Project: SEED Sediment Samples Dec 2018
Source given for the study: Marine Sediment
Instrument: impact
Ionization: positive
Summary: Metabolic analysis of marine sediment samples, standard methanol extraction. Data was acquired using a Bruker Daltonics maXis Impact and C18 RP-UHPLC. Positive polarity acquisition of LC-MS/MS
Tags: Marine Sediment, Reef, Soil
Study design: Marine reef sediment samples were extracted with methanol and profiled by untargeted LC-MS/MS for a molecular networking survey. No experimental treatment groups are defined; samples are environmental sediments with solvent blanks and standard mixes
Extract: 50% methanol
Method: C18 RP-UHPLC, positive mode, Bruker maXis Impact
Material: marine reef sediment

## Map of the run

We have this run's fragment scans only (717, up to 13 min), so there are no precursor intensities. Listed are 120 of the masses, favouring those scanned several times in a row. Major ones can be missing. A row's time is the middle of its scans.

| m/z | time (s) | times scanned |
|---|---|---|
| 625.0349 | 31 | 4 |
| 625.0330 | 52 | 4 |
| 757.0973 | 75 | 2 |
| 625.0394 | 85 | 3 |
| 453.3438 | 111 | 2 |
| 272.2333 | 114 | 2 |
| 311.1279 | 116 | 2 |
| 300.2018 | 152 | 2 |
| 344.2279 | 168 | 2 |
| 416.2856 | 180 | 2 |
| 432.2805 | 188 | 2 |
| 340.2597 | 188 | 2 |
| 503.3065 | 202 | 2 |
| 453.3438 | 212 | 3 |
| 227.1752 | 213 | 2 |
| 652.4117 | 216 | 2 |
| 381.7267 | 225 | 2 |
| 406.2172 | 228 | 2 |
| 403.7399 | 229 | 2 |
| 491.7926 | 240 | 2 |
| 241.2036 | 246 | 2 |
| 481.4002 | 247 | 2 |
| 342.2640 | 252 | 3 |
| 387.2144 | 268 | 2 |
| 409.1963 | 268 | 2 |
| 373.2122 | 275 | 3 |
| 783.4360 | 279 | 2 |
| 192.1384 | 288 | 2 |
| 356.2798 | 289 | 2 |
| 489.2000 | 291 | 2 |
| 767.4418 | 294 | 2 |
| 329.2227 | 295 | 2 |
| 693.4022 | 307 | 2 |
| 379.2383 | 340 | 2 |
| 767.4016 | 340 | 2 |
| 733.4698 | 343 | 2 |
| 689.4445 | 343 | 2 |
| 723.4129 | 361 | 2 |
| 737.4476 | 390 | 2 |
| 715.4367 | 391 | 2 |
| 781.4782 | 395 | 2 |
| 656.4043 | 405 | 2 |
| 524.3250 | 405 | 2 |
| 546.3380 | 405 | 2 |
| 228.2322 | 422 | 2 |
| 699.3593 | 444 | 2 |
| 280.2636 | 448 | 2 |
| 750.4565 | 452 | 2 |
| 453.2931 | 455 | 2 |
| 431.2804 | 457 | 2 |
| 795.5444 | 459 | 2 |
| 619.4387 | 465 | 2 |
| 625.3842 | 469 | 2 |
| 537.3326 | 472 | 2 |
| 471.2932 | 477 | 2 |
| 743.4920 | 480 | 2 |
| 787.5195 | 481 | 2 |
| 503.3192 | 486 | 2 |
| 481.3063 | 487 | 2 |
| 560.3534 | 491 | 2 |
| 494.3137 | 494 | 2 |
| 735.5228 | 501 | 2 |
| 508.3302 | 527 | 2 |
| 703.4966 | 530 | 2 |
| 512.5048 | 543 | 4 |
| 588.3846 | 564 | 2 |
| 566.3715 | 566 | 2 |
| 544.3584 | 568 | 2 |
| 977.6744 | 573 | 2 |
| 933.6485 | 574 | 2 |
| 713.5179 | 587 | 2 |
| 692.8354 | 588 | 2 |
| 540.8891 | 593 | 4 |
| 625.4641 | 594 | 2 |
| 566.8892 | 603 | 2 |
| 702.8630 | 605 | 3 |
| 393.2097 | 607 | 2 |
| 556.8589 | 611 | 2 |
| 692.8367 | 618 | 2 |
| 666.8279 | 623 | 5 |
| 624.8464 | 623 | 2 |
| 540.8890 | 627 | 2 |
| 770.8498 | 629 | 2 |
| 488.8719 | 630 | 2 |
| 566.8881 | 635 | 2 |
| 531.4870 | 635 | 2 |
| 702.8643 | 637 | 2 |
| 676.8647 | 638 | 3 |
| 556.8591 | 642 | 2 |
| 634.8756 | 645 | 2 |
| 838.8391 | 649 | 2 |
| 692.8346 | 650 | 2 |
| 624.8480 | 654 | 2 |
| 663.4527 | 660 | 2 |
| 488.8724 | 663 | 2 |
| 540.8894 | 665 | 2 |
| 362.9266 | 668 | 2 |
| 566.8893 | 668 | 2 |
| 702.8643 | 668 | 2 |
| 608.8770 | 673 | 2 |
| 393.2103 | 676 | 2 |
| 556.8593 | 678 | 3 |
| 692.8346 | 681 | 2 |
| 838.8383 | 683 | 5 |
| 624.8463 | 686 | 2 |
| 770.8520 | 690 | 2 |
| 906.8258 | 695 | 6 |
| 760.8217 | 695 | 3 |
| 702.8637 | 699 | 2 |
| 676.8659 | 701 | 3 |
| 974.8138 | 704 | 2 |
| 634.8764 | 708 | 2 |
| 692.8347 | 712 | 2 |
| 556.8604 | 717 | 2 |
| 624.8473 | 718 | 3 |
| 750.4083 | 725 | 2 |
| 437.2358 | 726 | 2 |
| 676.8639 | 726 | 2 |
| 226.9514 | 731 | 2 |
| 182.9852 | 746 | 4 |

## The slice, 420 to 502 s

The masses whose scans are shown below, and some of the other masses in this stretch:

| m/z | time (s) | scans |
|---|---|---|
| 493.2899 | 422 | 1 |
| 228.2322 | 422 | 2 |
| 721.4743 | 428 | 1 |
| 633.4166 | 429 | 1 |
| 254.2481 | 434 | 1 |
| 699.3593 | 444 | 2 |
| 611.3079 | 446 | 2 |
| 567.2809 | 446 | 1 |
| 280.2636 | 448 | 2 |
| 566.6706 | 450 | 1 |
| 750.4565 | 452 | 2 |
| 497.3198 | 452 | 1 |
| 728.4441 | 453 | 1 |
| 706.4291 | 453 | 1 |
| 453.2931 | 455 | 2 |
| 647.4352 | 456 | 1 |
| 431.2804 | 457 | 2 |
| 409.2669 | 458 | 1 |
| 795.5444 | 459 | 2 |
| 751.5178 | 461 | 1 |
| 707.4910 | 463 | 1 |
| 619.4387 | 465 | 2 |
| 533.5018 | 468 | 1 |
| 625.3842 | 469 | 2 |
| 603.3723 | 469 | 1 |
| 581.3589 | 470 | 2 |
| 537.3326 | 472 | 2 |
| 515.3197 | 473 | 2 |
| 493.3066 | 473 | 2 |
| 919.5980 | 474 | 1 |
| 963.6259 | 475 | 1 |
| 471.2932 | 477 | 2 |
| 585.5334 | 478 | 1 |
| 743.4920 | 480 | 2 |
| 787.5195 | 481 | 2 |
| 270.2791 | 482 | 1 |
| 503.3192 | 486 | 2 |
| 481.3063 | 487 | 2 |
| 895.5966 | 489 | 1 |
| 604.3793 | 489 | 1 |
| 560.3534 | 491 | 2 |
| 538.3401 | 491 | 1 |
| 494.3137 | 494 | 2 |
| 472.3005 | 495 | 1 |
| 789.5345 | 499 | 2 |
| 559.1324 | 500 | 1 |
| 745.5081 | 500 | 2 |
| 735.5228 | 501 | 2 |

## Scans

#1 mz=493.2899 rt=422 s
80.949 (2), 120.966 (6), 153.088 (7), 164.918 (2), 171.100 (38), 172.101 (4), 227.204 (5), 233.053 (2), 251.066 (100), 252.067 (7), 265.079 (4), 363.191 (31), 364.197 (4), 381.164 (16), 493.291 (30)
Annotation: Likely formula C22H47O8P ([M+Na]+, ion C22H47NaO8P+). Confidence 0.82.
Peak formulas, by exact mass:
- 153.088 = C7H14NaO2+
- 171.100 = C7H16NaO3+
- 251.066 = C7H17NaO6P+
- 363.191 = C15H33NaO6P+
- 381.164 = C14H31NaO8P+
- 493.291 = precursor

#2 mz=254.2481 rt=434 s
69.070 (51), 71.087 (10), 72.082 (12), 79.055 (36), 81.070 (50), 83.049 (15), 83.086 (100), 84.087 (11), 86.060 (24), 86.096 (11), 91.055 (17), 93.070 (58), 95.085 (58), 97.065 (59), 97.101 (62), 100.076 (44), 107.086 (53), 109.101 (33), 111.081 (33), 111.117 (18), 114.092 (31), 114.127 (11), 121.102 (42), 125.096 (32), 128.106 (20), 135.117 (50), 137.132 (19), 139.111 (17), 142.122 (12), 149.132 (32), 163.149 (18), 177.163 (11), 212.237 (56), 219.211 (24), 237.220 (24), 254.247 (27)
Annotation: Likely formula C16H31NO ([M+H]+, ion C16H32NO+). Confidence 0.73.
Peak formulas, by exact mass:
- 69.070 = C5H9+
- 81.070 = C6H9+
- 83.049 = C5H7O+
- 83.086 = C6H11+
- 86.060 = C4H8NO+
- 86.096 = C5H12N+
- 91.055 = C7H7+
- 93.070 = C7H9+
- 95.085 = C7H11+
- 97.065 = C6H9O+
- 97.101 = C7H13+
- 100.076 = C5H10NO+
- 107.086 = C8H11+
- 109.101 = C8H13+
- 111.081 = C7H11O+
- 111.117 = C8H15+
- 114.092 = C6H12NO+
- 114.127 = C7H16N+
- 121.102 = C9H13+
- 125.096 = C8H13O+
- 135.117 = C10H15+
- 137.132 = C10H17+
- 139.111 = C9H15O+
- 142.122 = C8H16NO+
- 177.163 = C13H21+
- 212.237 = C14H30N+ (C2H2O lost)
- 219.211 = C16H27+ (H2O + NH3 lost)
- 237.220 = C16H29O+ (NH3 lost)
- 254.247 = precursor

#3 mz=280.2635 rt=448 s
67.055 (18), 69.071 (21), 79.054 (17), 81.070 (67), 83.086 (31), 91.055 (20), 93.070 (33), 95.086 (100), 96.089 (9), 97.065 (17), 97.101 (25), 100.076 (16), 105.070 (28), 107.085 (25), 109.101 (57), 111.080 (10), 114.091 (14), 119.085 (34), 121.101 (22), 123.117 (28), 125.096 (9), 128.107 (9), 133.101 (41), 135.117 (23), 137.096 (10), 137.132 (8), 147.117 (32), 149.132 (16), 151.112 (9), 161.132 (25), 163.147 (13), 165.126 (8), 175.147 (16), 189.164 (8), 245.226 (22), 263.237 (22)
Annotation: Tentatively the lipid FA 18:2 amide (C18H33NO, [M+H]+). Confidence 0.56.
Peak formulas, by exact mass:
- 67.055 = C5H7+
- 69.071 = C5H9+
- 79.054 = C6H7+
- 81.070 = C6H9+
- 83.086 = C6H11+
- 91.055 = C7H7+
- 93.070 = C7H9+
- 95.086 = C7H11+
- 97.065 = C6H9O+
- 97.101 = C7H13+
- 100.076 = C5H10NO+
- 105.070 = C8H9+
- 107.085 = C8H11+
- 109.101 = C8H13+
- 111.080 = C7H11O+
- 114.091 = C6H12NO+
- 119.085 = C9H11+
- 121.101 = C9H13+
- 123.117 = C9H15+
- 125.096 = C8H13O+
- 128.107 = C7H14NO+
- 133.101 = C10H13+
- 135.117 = C10H15+
- 137.096 = C9H13O+
- 137.132 = C10H17+
- 147.117 = C11H15+
- 149.132 = C11H17+
- 151.112 = C10H15O+
- 163.147 = C12H19+
- 245.226 = C18H29+ (H2O + NH3 lost)
- 263.237 = C18H31O+ (NH3 lost)

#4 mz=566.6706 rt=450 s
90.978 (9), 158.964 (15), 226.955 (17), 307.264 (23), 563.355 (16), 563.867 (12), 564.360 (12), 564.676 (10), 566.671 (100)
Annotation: Likely inorganic or metal-containing ion. This scan alone may not settle the call. Confidence 0.57.

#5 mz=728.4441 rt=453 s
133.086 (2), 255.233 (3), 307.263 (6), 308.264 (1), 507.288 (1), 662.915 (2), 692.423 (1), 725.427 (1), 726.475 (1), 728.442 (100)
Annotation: Losses from the precursor: 2 H2O to 692.423. Fragments with one fitting formula: 133.086 C6H13O3+. Possible markers: 133.086 (polyethylene glycol unit). No confident formula. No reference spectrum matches.

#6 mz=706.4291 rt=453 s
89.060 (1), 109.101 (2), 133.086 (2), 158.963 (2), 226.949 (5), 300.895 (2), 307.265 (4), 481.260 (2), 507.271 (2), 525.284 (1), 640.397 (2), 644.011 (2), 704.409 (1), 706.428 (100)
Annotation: Fragments with one fitting formula: 133.086 C6H13O3+, 109.101 C8H13+, 89.060 C4H9O2+. Possible markers: 133.086 (polyethylene glycol unit), 89.060 (polyethylene glycol unit). No confident formula. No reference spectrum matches.

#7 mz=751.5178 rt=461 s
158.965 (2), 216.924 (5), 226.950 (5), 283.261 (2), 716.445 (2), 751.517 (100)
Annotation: Tentative composition C37H76NaO13+. This ion alone may not settle the call.

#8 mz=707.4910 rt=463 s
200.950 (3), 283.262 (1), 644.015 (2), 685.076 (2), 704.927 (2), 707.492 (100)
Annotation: Tentative composition C35H72NaO12+. This ion alone may not settle the call.

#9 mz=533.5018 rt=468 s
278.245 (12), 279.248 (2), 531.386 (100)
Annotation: Tentative composition C32H66N2NaO2+. Some main peaks are unassigned, so the spectrum may be mixed.

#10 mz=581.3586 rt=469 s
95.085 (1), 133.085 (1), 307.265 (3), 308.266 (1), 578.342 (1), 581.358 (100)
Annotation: Fragments with one fitting formula: 133.085 C6H13O3+, 95.085 C7H11+. Possible markers: 133.085 (polyethylene glycol unit). No confident formula. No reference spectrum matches.

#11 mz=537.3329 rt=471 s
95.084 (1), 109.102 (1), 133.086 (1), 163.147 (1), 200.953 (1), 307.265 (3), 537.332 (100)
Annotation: Fragments with one fitting formula: 133.086 C6H13O3+, 109.102 C8H13+. Possible markers: 133.086 (polyethylene glycol unit). No confident formula. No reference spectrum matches.

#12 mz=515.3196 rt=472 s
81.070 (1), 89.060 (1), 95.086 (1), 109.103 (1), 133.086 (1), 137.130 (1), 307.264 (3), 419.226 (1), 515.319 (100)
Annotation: Fragments with one fitting formula: 133.086 C6H13O3+, 89.060 C4H9O2+, 81.070 C6H9+. Possible markers: 133.086 (polyethylene glycol unit), 89.060 (polyethylene glycol unit). Ranked ion formulas (unconfirmed): C25H48NaO9+, score 0.44. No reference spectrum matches.

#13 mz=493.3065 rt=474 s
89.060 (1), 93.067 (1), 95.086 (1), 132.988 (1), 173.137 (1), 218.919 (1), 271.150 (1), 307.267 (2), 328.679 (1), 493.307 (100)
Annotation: Tentative composition C30H41N2O4+. This scan alone may not settle the call.

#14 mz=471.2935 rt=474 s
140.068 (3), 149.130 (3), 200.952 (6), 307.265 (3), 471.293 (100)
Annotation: Tentative composition C25H43O8+. This scan alone may not settle the call.

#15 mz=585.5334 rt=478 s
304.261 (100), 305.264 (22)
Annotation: Composition C36H70N2NaO2+; not identified further. Confidence 0.94.
Peak formulas, by exact mass:
- 304.261 = C18H35NNaO+

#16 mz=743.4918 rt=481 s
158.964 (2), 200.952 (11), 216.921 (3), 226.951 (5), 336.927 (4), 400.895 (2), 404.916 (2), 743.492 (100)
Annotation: Composition C38H72NaO12+; not identified further. This ion alone may not settle the call.

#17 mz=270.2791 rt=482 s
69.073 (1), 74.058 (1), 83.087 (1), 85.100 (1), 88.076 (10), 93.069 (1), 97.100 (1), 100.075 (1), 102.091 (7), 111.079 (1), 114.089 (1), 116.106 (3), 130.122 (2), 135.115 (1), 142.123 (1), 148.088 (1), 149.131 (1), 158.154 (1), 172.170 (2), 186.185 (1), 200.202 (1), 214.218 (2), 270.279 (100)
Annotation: Tentative composition C17H36NO+. This scan alone may not settle the call. Confidence 0.72.
Peak formulas, by exact mass:
- 85.100 = C6H13+
- 88.076 = C4H10NO+
- 100.075 = C5H10NO+
- 102.091 = C5H12NO+
- 116.106 = C6H14NO+
- 130.122 = C7H16NO+
- 142.123 = C8H16NO+
- 158.154 = C9H20NO+
- 172.170 = C10H22NO+ (C7H14 lost)
- 186.185 = C11H24NO+ (C6H12 lost)
- 270.279 = precursor
Structure candidates for C17H35NO [M+H]+, most likely first:
- 0.25 N-octylnonanamide, CCCCCCCCNC(=O)CCCCCCCC
- 0.06 Capsi-amide, CC(=O)NCCCCCCCCCCCCC(C)C
- 0.69 not listed

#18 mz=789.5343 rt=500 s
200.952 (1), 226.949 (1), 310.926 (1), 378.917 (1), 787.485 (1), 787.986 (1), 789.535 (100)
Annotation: Tentative composition C40H78NaO13+. This ion alone may not settle the call.

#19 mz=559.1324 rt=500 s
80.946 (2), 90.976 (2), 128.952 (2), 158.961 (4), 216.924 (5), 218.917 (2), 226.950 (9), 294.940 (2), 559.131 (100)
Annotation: Likely siloxane background ion. This scan alone may not settle the call. Confidence 0.93.

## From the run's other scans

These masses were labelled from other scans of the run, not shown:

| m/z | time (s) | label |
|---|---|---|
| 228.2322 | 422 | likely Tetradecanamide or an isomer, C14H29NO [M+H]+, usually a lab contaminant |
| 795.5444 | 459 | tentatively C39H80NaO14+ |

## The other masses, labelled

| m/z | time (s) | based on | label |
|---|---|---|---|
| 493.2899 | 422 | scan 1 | probably C22H47O8P [M+Na]+ |
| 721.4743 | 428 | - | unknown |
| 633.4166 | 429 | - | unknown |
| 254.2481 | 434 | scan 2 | probably C16H31NO [M+H]+ |
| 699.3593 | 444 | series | probably a PEG-type polymer or detergent, one of a series with steps of C2H4O |
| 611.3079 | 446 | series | probably a PEG-type polymer or detergent, one of a series with steps of C2H4O |
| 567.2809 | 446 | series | probably a PEG-type polymer or detergent, one of a series with steps of C2H4O |
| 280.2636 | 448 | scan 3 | tentatively FA 18:2 amide, C18H33NO [M+H]+ |
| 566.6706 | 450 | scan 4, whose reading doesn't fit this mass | unknown |
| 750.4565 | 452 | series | probably a PEG-type polymer or detergent, one of a series with steps of C2H4O |
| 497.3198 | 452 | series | probably a PEG-type polymer or detergent, one of a series with steps of C2H4O |
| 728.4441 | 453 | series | probably a PEG-type polymer or detergent, one of a series with steps of C2H4O |
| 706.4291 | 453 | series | probably a PEG-type polymer or detergent, one of a series with steps of C2H4O |
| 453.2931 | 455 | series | probably a PEG-type polymer or detergent, one of a series with steps of C2H4O |
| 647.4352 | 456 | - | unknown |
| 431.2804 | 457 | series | probably a PEG-type polymer or detergent, one of a series with steps of C2H4O |
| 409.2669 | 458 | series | probably a PEG-type polymer or detergent, one of a series with steps of C2H4O |
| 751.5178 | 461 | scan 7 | tentatively C37H76NaO13+ |
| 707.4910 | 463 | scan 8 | tentatively C35H72NaO12+ |
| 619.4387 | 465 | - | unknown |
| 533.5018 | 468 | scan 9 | tentatively C32H66N2NaO2+ (the spectrum may be mixed) |
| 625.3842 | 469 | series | probably a PEG-type polymer or detergent, one of a series with steps of C2H4O |
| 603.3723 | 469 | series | probably a PEG-type polymer or detergent, one of a series with steps of C2H4O |
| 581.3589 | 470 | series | probably a PEG-type polymer or detergent, one of a series with steps of C2H4O |
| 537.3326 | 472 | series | probably a PEG-type polymer or detergent, one of a series with steps of C2H4O |
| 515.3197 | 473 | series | probably a PEG-type polymer or detergent, one of a series with steps of C2H4O |
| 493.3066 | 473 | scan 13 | tentatively C30H41N2O4+ |
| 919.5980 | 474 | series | probably a PEG-type polymer or detergent, one of a series with steps of C2H4O |
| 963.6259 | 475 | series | probably a PEG-type polymer or detergent, one of a series with steps of C2H4O |
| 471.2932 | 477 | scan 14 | tentatively C25H43O8+, in a PEG-type series, so probably a contaminant |
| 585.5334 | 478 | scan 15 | C36H70N2NaO2+ |
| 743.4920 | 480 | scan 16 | probably C38H72NaO12+, in a PEG-type series, so probably a contaminant |
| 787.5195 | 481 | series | probably a PEG-type polymer or detergent, one of a series with steps of C2H4O |
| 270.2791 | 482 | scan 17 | tentatively C17H36NO+ |
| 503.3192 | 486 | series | probably a PEG-type polymer or detergent, one of a series with steps of C2H4O |
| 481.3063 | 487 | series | probably a PEG-type polymer or detergent, one of a series with steps of C2H4O |
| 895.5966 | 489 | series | probably a PEG-type polymer or detergent, one of a series with steps of C2H4O |
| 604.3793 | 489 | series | probably a PEG-type polymer or detergent, one of a series with steps of C2H4O |
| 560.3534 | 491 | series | probably a PEG-type polymer or detergent, one of a series with steps of C2H4O |
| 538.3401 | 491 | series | probably a PEG-type polymer or detergent, one of a series with steps of C2H4O |
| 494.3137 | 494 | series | probably a PEG-type polymer or detergent, one of a series with steps of C2H4O |
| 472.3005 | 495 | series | probably a PEG-type polymer or detergent, one of a series with steps of C2H4O |
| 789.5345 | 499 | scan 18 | tentatively C40H78NaO13+, in a PEG-type series, so probably a contaminant |
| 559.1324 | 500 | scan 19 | probably a siloxane background ion |
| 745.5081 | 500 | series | probably a PEG-type polymer or detergent, one of a series with steps of C2H4O |
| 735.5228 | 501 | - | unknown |